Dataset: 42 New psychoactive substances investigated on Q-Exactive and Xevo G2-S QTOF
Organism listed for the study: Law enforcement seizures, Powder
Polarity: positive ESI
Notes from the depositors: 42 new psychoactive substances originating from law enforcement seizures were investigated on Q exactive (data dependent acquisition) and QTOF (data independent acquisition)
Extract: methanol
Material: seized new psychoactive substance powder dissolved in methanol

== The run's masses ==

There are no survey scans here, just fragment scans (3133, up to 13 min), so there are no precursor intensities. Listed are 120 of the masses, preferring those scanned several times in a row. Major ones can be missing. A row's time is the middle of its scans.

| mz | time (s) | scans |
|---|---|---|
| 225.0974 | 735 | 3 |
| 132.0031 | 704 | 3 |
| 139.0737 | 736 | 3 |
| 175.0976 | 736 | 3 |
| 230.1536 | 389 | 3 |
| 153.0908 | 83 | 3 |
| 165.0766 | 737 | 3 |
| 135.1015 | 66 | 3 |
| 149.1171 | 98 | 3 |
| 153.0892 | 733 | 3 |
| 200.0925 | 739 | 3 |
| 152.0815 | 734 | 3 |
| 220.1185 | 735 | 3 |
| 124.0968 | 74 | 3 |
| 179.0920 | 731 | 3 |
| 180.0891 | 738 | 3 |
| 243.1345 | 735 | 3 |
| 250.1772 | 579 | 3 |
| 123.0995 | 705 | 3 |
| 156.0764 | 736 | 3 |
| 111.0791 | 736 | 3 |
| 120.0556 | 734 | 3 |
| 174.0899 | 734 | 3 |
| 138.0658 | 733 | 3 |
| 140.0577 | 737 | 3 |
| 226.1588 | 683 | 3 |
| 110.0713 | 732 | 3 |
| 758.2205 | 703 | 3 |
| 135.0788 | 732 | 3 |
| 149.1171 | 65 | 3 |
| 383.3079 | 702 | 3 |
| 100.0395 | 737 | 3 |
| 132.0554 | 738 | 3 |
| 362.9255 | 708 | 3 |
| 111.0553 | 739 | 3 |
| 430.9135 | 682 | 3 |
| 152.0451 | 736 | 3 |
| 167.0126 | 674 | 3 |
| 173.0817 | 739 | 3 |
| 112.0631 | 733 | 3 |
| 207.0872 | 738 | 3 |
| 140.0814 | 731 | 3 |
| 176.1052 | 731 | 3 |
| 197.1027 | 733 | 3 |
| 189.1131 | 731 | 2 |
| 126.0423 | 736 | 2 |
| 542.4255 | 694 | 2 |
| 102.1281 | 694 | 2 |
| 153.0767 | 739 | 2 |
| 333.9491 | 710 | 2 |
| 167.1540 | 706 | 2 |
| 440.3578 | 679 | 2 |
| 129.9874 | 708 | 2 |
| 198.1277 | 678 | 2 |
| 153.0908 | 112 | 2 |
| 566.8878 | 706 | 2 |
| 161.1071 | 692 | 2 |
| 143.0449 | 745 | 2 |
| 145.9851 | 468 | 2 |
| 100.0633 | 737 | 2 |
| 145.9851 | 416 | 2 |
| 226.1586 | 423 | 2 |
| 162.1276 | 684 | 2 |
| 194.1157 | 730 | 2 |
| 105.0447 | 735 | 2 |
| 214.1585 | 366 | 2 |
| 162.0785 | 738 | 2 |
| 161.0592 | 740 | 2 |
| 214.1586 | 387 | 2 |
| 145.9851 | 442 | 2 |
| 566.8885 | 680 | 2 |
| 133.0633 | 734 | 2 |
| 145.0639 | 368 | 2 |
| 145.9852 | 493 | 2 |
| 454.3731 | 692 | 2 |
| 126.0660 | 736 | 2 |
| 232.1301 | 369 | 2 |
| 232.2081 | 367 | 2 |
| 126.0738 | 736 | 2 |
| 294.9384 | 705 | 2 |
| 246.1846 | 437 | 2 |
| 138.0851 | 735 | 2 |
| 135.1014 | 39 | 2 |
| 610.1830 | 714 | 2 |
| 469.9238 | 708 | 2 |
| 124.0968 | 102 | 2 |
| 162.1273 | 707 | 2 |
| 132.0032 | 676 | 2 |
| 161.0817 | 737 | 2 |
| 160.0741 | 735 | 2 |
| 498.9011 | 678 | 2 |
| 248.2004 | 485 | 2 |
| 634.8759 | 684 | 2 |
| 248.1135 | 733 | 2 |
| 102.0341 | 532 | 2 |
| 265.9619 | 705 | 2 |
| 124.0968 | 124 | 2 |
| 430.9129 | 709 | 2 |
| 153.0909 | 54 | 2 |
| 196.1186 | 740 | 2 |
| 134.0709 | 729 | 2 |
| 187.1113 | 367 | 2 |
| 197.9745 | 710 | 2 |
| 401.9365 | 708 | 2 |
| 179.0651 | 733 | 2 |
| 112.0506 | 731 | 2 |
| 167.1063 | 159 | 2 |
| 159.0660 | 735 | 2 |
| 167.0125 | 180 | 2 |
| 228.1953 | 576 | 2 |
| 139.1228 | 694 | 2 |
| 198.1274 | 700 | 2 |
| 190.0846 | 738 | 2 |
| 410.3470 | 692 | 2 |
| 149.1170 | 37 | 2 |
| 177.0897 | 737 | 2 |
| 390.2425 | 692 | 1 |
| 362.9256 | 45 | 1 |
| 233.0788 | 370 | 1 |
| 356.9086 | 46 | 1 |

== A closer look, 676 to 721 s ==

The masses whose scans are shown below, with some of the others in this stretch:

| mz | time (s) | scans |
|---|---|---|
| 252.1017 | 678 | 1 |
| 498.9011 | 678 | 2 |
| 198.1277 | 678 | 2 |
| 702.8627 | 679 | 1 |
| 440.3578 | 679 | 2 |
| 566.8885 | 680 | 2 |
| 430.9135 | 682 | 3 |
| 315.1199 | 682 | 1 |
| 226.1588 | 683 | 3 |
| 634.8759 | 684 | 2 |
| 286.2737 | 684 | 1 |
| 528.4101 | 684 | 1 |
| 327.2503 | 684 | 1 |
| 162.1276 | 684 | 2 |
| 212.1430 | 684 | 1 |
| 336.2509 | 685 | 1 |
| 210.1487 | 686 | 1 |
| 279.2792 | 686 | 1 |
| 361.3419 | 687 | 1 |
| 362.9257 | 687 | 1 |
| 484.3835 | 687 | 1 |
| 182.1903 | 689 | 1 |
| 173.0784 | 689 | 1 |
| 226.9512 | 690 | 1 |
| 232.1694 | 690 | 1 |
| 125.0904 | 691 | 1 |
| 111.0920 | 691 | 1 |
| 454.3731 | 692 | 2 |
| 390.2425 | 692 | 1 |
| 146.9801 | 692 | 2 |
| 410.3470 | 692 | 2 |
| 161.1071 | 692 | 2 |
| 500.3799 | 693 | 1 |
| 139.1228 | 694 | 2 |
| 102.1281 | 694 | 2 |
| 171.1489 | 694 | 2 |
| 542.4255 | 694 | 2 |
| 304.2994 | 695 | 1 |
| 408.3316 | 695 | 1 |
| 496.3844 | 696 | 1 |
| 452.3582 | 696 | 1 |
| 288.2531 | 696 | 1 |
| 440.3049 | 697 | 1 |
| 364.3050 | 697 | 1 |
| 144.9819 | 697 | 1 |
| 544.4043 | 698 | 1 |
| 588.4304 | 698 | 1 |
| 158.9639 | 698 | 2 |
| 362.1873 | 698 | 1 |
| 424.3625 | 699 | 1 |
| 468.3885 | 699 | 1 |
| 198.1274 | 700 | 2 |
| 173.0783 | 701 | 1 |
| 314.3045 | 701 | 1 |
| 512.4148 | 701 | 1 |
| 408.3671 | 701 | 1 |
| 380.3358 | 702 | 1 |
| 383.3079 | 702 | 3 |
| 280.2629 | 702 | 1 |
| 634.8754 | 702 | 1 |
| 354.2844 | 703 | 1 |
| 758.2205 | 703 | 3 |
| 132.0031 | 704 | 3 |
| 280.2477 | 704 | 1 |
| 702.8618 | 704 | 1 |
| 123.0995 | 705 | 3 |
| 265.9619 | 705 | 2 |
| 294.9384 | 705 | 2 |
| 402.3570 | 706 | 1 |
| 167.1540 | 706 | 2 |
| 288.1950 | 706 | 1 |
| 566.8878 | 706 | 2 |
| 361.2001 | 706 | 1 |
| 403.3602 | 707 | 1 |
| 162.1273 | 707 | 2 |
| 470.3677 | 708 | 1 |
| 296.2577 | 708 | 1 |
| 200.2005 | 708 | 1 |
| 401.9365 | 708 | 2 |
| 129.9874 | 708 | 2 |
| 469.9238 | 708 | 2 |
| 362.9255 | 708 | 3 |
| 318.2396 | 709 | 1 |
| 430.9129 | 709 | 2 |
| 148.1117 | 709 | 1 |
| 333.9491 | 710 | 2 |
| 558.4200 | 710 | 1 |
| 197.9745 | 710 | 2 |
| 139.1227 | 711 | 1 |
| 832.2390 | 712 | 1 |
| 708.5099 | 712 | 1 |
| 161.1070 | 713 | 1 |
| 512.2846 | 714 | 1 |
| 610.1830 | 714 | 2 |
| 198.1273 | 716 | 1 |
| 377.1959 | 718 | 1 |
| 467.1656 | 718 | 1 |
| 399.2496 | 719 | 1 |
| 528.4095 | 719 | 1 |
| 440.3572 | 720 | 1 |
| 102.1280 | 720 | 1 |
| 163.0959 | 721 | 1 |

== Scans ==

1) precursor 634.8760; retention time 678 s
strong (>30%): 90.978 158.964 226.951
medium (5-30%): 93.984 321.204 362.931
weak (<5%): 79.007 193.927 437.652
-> Reads as salt cluster ion.

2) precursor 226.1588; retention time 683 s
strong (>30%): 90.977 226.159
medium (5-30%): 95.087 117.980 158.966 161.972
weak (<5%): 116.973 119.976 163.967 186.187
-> Best ion formula, uncertain: C16H20N+. This ion alone may not settle the call. Some main peaks are unassigned, so the spectrum may be mixed.

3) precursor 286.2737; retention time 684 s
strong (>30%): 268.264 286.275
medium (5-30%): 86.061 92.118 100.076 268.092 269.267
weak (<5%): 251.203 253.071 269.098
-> Ion formula C17H36NO2+; adduct and structure open.
Peak formulas, by exact mass: 86.061 C4H8NO+; 100.076 C5H10NO+; 268.264 C17H34NO+; 286.275 C17H36NO2+ (precursor)

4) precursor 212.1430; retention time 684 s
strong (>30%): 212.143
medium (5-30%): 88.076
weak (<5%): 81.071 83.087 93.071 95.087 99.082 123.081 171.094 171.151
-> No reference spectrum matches. No formula scored well. Small ions: 95.087 C7H11+, 93.071 C7H9+, 83.087 C6H11+, 81.071 C6H9+.

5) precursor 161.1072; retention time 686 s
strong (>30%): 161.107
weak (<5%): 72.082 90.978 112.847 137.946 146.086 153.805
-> Ion formula C10H13N2+; adduct and structure open.

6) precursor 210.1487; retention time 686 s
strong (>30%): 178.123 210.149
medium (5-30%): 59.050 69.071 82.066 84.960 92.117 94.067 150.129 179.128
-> C12H20NO2+; most likely C12H19NO2 as [M+H]+. No structure assigned.
Peak formulas, by exact mass: 59.050 C3H7O+; 69.071 C5H9+; 82.066 C5H8N+; 94.067 C6H8N+; 150.129 C10H16N+; 178.123 C11H16NO+; 210.149 C12H20NO2+ (precursor)

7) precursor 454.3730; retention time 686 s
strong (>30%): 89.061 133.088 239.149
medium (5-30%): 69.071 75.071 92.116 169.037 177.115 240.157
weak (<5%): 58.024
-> C23H52NO7+; most likely C23H48O7 as [M+NH4]+. No structure assigned.
Peak formulas, by exact mass: 69.071 C5H9+; 89.061 C4H9O2+; 133.088 C6H13O3+; 239.149 C10H23O6+

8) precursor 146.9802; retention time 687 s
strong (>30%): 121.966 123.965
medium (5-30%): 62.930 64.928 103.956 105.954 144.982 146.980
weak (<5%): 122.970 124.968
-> Reads as inorganic or metal-containing ion.

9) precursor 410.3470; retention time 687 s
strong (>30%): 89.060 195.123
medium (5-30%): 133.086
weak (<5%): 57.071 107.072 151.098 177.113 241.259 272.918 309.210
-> C21H48NO6+; most likely C21H44O6 as [M+NH4]+. No structure assigned.
Peak formulas, by exact mass: 107.072 C4H11O3+; 151.098 C6H15O4+; 195.123 C8H19O5+

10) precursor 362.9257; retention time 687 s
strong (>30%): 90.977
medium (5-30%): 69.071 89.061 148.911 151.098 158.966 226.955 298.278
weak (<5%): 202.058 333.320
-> Reads as salt cluster ion.

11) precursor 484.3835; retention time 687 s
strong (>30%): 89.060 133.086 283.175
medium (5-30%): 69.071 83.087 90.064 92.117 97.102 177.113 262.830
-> C24H54NO8+; most likely C24H50O8 as [M+NH4]+. No structure assigned.
Possible structures for C24H50O8 [M+NH4]+ (probability): OCCCCCCCCCCCCOCCOCCOCCOCCOCCOCCO 0.26; CCCCCCCCCCC(O)COCCOCCOCCOCCOCCOCCO 0.06; none of these 0.68
Peak formulas, by exact mass: 69.071 C5H9+; 83.087 C6H11+; 89.060 C4H9O2+; 97.102 C7H13+; 133.086 C6H13O3+; 177.113 C8H17O4+; 283.175 C12H27O7+

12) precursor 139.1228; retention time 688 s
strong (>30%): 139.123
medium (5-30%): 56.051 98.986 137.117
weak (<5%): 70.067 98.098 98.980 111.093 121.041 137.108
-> Ion formula C8H15N2+; adduct and structure open.

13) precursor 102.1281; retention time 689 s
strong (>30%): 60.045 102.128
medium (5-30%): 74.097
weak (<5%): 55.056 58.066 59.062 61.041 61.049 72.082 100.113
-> Ion formula C6H16N+; adduct and structure open.

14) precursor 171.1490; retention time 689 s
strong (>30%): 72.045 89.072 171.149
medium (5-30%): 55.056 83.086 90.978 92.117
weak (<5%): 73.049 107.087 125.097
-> Likely 3-Cyclohexyl-1,1-dimethylurea, CN(C)C(=O)NC1CCCCC1 (C9H18N2O, [M+H]+).
Possible structures for C9H18N2O [M+H]+ (probability): 3-Cyclohexyl-1,1-dimethylurea, CN(C)C(=O)NC1CCCCC1 0.71; none of these 0.29
Peak formulas, by exact mass: 55.056 C4H7+; 72.045 C3H6NO+; 83.086 C6H11+; 89.072 C3H9N2O+; 125.097 C8H13O+; 171.149 C9H19N2O+ (precursor)

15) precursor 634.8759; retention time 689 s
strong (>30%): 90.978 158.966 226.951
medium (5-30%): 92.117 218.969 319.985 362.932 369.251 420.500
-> Reads as salt cluster ion.

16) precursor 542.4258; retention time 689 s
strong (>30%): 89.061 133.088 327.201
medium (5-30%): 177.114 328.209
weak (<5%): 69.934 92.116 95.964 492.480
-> C27H60NO9+; most likely C27H56O9 as [M+NH4]+. No structure assigned.
Possible structures for C27H56O9 [M+NH4]+ (probability): CCCCCCCCCCCOCCOCCOCCOCCOCCOCCOCCOCCO 0.13; none of these 0.87
Peak formulas, by exact mass: 89.061 C4H9O2+; 133.088 C6H13O3+; 177.114 C8H17O4+; 327.201 C14H31O8+

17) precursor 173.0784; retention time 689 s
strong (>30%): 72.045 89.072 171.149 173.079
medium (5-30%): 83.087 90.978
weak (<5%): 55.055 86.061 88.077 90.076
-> Best ion formula, uncertain: C6H14NaO4+. This ion alone may not settle the call. Some main peaks are unassigned, so the spectrum may be mixed.

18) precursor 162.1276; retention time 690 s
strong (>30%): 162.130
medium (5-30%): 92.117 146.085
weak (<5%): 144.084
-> Best ion formula, uncertain: C11H16N+. This scan alone may not settle the call.

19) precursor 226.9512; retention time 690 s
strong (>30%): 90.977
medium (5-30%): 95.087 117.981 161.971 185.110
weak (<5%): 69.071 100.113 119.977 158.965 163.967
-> Reads as salt cluster ion.

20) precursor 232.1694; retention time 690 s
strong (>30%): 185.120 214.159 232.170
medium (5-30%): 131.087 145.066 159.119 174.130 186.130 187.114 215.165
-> Likely Indanyl-N-ethylbuphedrone, CCNC(CC)C(=O)c1ccc2c(c1)CCC2 (C15H21NO, [M+H]+).
Possible structures for C15H21NO [M+H]+ (probability): Indanyl-N-ethylbuphedrone, CCNC(CC)C(=O)c1ccc2c(c1)CCC2 0.71; none of these 0.29
Peak formulas, by exact mass: 131.087 C10H11+; 145.066 C10H9O+; 159.119 C12H15+; 186.130 C13H16N+; 187.114 C13H15O+; 214.159 C15H20N+; 232.170 C15H22NO+ (precursor)

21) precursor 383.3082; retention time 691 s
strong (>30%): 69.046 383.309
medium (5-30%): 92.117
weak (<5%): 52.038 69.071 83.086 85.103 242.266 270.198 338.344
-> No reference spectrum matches. Formula candidates: C25H39N2O+, score 0.09. Small ions: 83.086 C6H11+, 69.046 C3H5N2+.

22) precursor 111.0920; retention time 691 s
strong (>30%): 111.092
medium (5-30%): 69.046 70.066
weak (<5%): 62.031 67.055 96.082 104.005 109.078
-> Ion formula C6H11N2+; adduct and structure open.
Peak formulas, by exact mass: 67.055 C5H7+; 69.046 C3H5N2+; 70.066 C4H8N+; 111.092 C6H11N2+ (precursor)

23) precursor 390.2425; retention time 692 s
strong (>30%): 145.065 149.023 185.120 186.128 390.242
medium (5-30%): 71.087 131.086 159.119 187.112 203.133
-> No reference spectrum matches. Formula candidates: C18H36N3O4S+, score 0.15. Small ions: 71.087 C5H11+.

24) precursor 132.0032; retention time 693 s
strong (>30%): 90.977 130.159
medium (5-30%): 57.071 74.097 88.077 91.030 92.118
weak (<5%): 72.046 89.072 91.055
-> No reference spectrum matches. No formula scored well.

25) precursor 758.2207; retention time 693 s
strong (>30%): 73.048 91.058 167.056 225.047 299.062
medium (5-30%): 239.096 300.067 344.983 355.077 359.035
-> Reads as siloxane background ion.

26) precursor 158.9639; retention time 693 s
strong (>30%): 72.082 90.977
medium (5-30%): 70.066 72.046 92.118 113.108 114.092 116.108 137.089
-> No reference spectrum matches. No formula scored well.

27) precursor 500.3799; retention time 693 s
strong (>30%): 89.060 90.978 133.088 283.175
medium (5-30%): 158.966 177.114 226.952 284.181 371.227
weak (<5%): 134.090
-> C24H54NO9+; most likely C24H50O9 as [M+NH4]+. No structure assigned.
Peak formulas, by exact mass: 89.060 C4H9O2+; 133.088 C6H13O3+; 177.114 C8H17O4+; 283.175 C12H27O7+; 371.227 C16H35O9+

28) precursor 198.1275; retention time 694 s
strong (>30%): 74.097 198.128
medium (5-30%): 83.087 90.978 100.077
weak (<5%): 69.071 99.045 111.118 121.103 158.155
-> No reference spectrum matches. No formula scored well. Small ions: 121.103 C9H13+, 83.087 C6H11+, 74.097 C4H12N+, 69.071 C5H9+.

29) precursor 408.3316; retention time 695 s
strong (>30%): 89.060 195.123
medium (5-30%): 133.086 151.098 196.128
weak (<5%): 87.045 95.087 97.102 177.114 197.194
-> C21H46NO6+; most likely C21H42O6 as [M+NH4]+. No structure assigned.
Peak formulas, by exact mass: 151.098 C6H15O4+; 195.123 C8H19O5+

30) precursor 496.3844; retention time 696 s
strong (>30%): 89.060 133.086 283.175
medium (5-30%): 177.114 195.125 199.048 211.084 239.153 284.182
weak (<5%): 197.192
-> C25H54NO8+; most likely C25H50O8 as [M+NH4]+. No structure assigned.
Peak formulas, by exact mass: 89.060 C4H9O2+; 133.086 C6H13O3+; 177.114 C8H17O4+; 195.125 C8H19O5+; 197.192 C13H25O+; 283.175 C12H27O7+

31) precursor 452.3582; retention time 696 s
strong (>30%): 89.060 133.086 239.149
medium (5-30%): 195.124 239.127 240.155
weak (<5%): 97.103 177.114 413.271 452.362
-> C23H50NO7+; most likely C23H46O7 as [M+NH4]+. No structure assigned.
Peak formulas, by exact mass: 89.060 C4H9O2+; 97.103 C7H13+; 133.086 C6H13O3+; 177.114 C8H17O4+; 195.124 C8H19O5+; 239.127 C13H19O4+; 239.149 C10H23O6+; 452.362 C23H50NO7+ (precursor)

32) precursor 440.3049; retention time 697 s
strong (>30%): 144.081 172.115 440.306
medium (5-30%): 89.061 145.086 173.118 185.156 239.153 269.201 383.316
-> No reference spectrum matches. No formula scored well. Small ions: 89.061 C4H9O2+. Commonly read as 89.061 (polyethylene glycol unit), though other structures fit.

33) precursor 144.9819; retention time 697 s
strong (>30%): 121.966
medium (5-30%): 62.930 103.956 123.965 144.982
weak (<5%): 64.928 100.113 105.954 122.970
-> Reads as inorganic or metal-containing ion.

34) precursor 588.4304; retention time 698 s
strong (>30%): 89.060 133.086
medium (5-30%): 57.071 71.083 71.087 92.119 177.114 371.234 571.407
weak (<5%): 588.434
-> C28H62NO11+; most likely C28H58O11 as [M+NH4]+. No structure assigned. Likely class: Organooxygen compounds.
Possible structures for C28H58O11 [M+NH4]+ (probability): CCCCCCCCOCCOCCOCCOCCOCCOCCOCCOCCOCCOCCO 0.50; CCCCC(CC)COCCOCCOCCOCCOCCOCCOCCOCCOCCOCCO 0.06; none of these 0.44
Peak formulas, by exact mass: 57.071 C4H9+; 71.087 C5H11+; 89.060 C4H9O2+; 133.086 C6H13O3+; 177.114 C8H17O4+; 571.407 C28H59O11+; 588.434 C28H62NO11+ (precursor)

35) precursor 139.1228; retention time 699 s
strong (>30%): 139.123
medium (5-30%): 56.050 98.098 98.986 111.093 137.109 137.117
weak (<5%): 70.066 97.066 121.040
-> Ion formula C8H15N2+; adduct and structure open.
Peak formulas, by exact mass: 56.050 C3H6N+; 70.066 C4H8N+; 98.098 C6H12N+; 111.093 C6H11N2+; 139.123 C8H15N2+ (precursor)

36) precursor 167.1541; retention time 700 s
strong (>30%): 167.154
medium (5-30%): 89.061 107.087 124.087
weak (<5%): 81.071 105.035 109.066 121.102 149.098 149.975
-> Best ion formula, uncertain: C10H19N2+. The call may need more than this one scan.

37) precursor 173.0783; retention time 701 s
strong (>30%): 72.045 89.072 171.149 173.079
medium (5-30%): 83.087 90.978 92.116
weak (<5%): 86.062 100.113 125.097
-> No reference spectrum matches. No formula scored well.

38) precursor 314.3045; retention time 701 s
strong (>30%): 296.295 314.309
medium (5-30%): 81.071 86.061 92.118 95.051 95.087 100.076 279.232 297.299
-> C19H40NO2+; most likely C19H39NO2 as [M+H]+. No structure assigned.
Peak formulas, by exact mass: 81.071 C6H9+; 86.061 C4H8NO+; 95.051 C6H7O+; 95.087 C7H11+; 100.076 C5H10NO+; 296.295 C19H38NO+; 314.309 C19H40NO2+ (precursor)

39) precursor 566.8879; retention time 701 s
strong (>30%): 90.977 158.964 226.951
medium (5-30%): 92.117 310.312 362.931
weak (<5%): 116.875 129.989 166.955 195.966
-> Reads as salt cluster ion.

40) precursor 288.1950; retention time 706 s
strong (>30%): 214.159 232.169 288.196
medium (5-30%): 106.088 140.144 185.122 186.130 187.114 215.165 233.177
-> Best ion formula, uncertain: C18H26NO2+.
Peak formulas, by exact mass: 106.088 C4H12NO2+; 140.144 C9H18N+; 186.130 C13H16N+; 187.114 C13H15O+; 214.159 C15H20N+; 232.169 C15H22NO+; 288.196 C18H26NO2+ (precursor)

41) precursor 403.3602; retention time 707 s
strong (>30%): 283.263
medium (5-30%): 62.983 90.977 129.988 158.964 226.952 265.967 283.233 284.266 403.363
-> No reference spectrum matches. Formula candidates: C27H47O2+, score 0.13.

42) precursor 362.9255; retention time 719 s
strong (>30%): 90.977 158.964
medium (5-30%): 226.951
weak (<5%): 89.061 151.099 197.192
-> Reads as salt cluster ion.

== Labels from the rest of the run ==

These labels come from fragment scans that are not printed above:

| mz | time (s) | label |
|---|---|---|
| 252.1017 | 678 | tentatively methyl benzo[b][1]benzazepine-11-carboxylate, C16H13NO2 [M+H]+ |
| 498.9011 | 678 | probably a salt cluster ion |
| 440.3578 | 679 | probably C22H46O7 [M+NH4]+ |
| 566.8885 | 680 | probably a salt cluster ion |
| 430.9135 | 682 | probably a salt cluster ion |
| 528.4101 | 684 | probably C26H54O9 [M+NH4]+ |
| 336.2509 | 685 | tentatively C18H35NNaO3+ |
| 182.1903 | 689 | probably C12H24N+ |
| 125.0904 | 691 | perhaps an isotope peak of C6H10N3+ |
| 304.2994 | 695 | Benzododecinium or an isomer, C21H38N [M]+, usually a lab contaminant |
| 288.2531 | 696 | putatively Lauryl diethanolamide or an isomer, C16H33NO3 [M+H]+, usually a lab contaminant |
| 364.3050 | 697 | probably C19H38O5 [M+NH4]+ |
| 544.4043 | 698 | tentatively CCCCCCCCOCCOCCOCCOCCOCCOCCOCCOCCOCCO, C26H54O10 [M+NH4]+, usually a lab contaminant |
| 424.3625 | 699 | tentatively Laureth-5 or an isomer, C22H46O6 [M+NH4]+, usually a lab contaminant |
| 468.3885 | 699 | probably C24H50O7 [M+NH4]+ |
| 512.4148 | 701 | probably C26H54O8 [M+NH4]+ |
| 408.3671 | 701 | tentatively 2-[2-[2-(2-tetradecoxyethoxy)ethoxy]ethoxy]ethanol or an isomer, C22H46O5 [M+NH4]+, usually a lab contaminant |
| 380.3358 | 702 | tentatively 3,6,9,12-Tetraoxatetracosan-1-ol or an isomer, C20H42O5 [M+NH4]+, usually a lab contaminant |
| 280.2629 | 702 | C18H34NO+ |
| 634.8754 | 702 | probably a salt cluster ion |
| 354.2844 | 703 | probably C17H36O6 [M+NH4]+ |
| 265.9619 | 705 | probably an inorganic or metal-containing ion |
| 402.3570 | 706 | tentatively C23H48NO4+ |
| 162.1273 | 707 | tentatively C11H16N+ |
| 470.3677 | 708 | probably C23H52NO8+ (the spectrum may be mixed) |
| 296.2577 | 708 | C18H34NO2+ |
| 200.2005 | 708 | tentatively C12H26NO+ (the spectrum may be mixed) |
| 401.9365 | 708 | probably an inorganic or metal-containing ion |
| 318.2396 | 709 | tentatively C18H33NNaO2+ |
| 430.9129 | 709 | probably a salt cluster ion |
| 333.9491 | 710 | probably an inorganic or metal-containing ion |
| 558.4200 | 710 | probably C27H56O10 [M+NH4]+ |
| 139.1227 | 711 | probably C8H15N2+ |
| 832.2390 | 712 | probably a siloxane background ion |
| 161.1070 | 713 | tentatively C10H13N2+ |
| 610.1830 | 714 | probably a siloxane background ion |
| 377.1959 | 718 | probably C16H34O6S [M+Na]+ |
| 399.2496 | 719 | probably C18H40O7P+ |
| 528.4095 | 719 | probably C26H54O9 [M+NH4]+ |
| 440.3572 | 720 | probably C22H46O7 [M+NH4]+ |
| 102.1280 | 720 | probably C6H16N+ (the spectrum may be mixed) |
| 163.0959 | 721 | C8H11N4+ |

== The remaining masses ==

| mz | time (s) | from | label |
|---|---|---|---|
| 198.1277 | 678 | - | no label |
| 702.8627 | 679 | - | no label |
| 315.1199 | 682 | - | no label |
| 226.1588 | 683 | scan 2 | tentatively C16H20N+ (the spectrum may be mixed) |
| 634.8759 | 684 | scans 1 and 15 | probably a salt cluster ion |
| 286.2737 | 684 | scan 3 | C17H36NO2+ |
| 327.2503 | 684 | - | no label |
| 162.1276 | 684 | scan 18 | tentatively C11H16N+ |
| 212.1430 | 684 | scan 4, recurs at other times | no label (perhaps background, or a peak's tail) |
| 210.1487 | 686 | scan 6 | probably C12H19NO2 [M+H]+ |
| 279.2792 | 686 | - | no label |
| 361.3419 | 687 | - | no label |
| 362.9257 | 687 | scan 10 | probably a salt cluster ion |
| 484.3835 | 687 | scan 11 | probably C24H50O8 [M+NH4]+ |
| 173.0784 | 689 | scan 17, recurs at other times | tentatively C6H14NaO4+ (the spectrum may be mixed) (perhaps background, or a peak's tail) |
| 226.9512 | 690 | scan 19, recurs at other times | probably a salt cluster ion (perhaps background, or a peak's tail) |
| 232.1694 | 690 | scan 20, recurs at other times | likely Indanyl-N-ethylbuphedrone, C15H21NO [M+H]+ (perhaps background, or a peak's tail) |
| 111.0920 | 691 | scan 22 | C6H11N2+ |
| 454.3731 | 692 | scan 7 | probably C23H48O7 [M+NH4]+ |
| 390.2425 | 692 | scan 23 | no label |
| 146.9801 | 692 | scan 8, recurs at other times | probably an inorganic or metal-containing ion (perhaps background, or a peak's tail) |
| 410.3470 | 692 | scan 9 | probably C21H44O6 [M+NH4]+ |
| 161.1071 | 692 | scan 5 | probably C10H13N2+ |
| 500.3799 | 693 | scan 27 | probably C24H50O9 [M+NH4]+ |
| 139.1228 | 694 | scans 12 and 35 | probably C8H15N2+ |
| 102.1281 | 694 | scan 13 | probably C6H16N+ |
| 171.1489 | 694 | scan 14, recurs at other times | likely 3-Cyclohexyl-1,1-dimethylurea, C9H18N2O [M+H]+ (perhaps background, or a peak's tail) |
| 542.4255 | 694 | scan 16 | probably C27H56O9 [M+NH4]+ |
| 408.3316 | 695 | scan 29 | probably C21H42O6 [M+NH4]+ |
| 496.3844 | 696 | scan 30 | probably C25H50O8 [M+NH4]+ |
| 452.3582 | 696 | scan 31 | probably C23H46O7 [M+NH4]+ |
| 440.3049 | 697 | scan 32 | no label |
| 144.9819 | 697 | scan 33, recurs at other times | probably an inorganic or metal-containing ion (perhaps background, or a peak's tail) |
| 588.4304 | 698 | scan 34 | probably C28H58O11 [M+NH4]+ |
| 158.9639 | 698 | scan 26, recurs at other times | no label (perhaps background, or a peak's tail) |
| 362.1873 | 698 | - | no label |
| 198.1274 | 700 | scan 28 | no label |
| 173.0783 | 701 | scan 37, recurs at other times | no label (perhaps background, or a peak's tail) |
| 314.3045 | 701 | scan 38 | probably C19H39NO2 [M+H]+ |
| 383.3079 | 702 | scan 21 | no label |
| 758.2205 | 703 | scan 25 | probably a siloxane background ion |
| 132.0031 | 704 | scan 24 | no label |
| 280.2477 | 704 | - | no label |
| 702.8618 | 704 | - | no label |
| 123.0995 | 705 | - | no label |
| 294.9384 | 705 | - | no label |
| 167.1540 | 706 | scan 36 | tentatively C10H19N2+ |
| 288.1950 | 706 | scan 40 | tentatively C18H26NO2+ |
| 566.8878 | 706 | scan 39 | probably a salt cluster ion |
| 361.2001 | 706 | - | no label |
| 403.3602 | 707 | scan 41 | no label |
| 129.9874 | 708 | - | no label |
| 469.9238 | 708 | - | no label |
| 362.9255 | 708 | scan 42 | probably a salt cluster ion |
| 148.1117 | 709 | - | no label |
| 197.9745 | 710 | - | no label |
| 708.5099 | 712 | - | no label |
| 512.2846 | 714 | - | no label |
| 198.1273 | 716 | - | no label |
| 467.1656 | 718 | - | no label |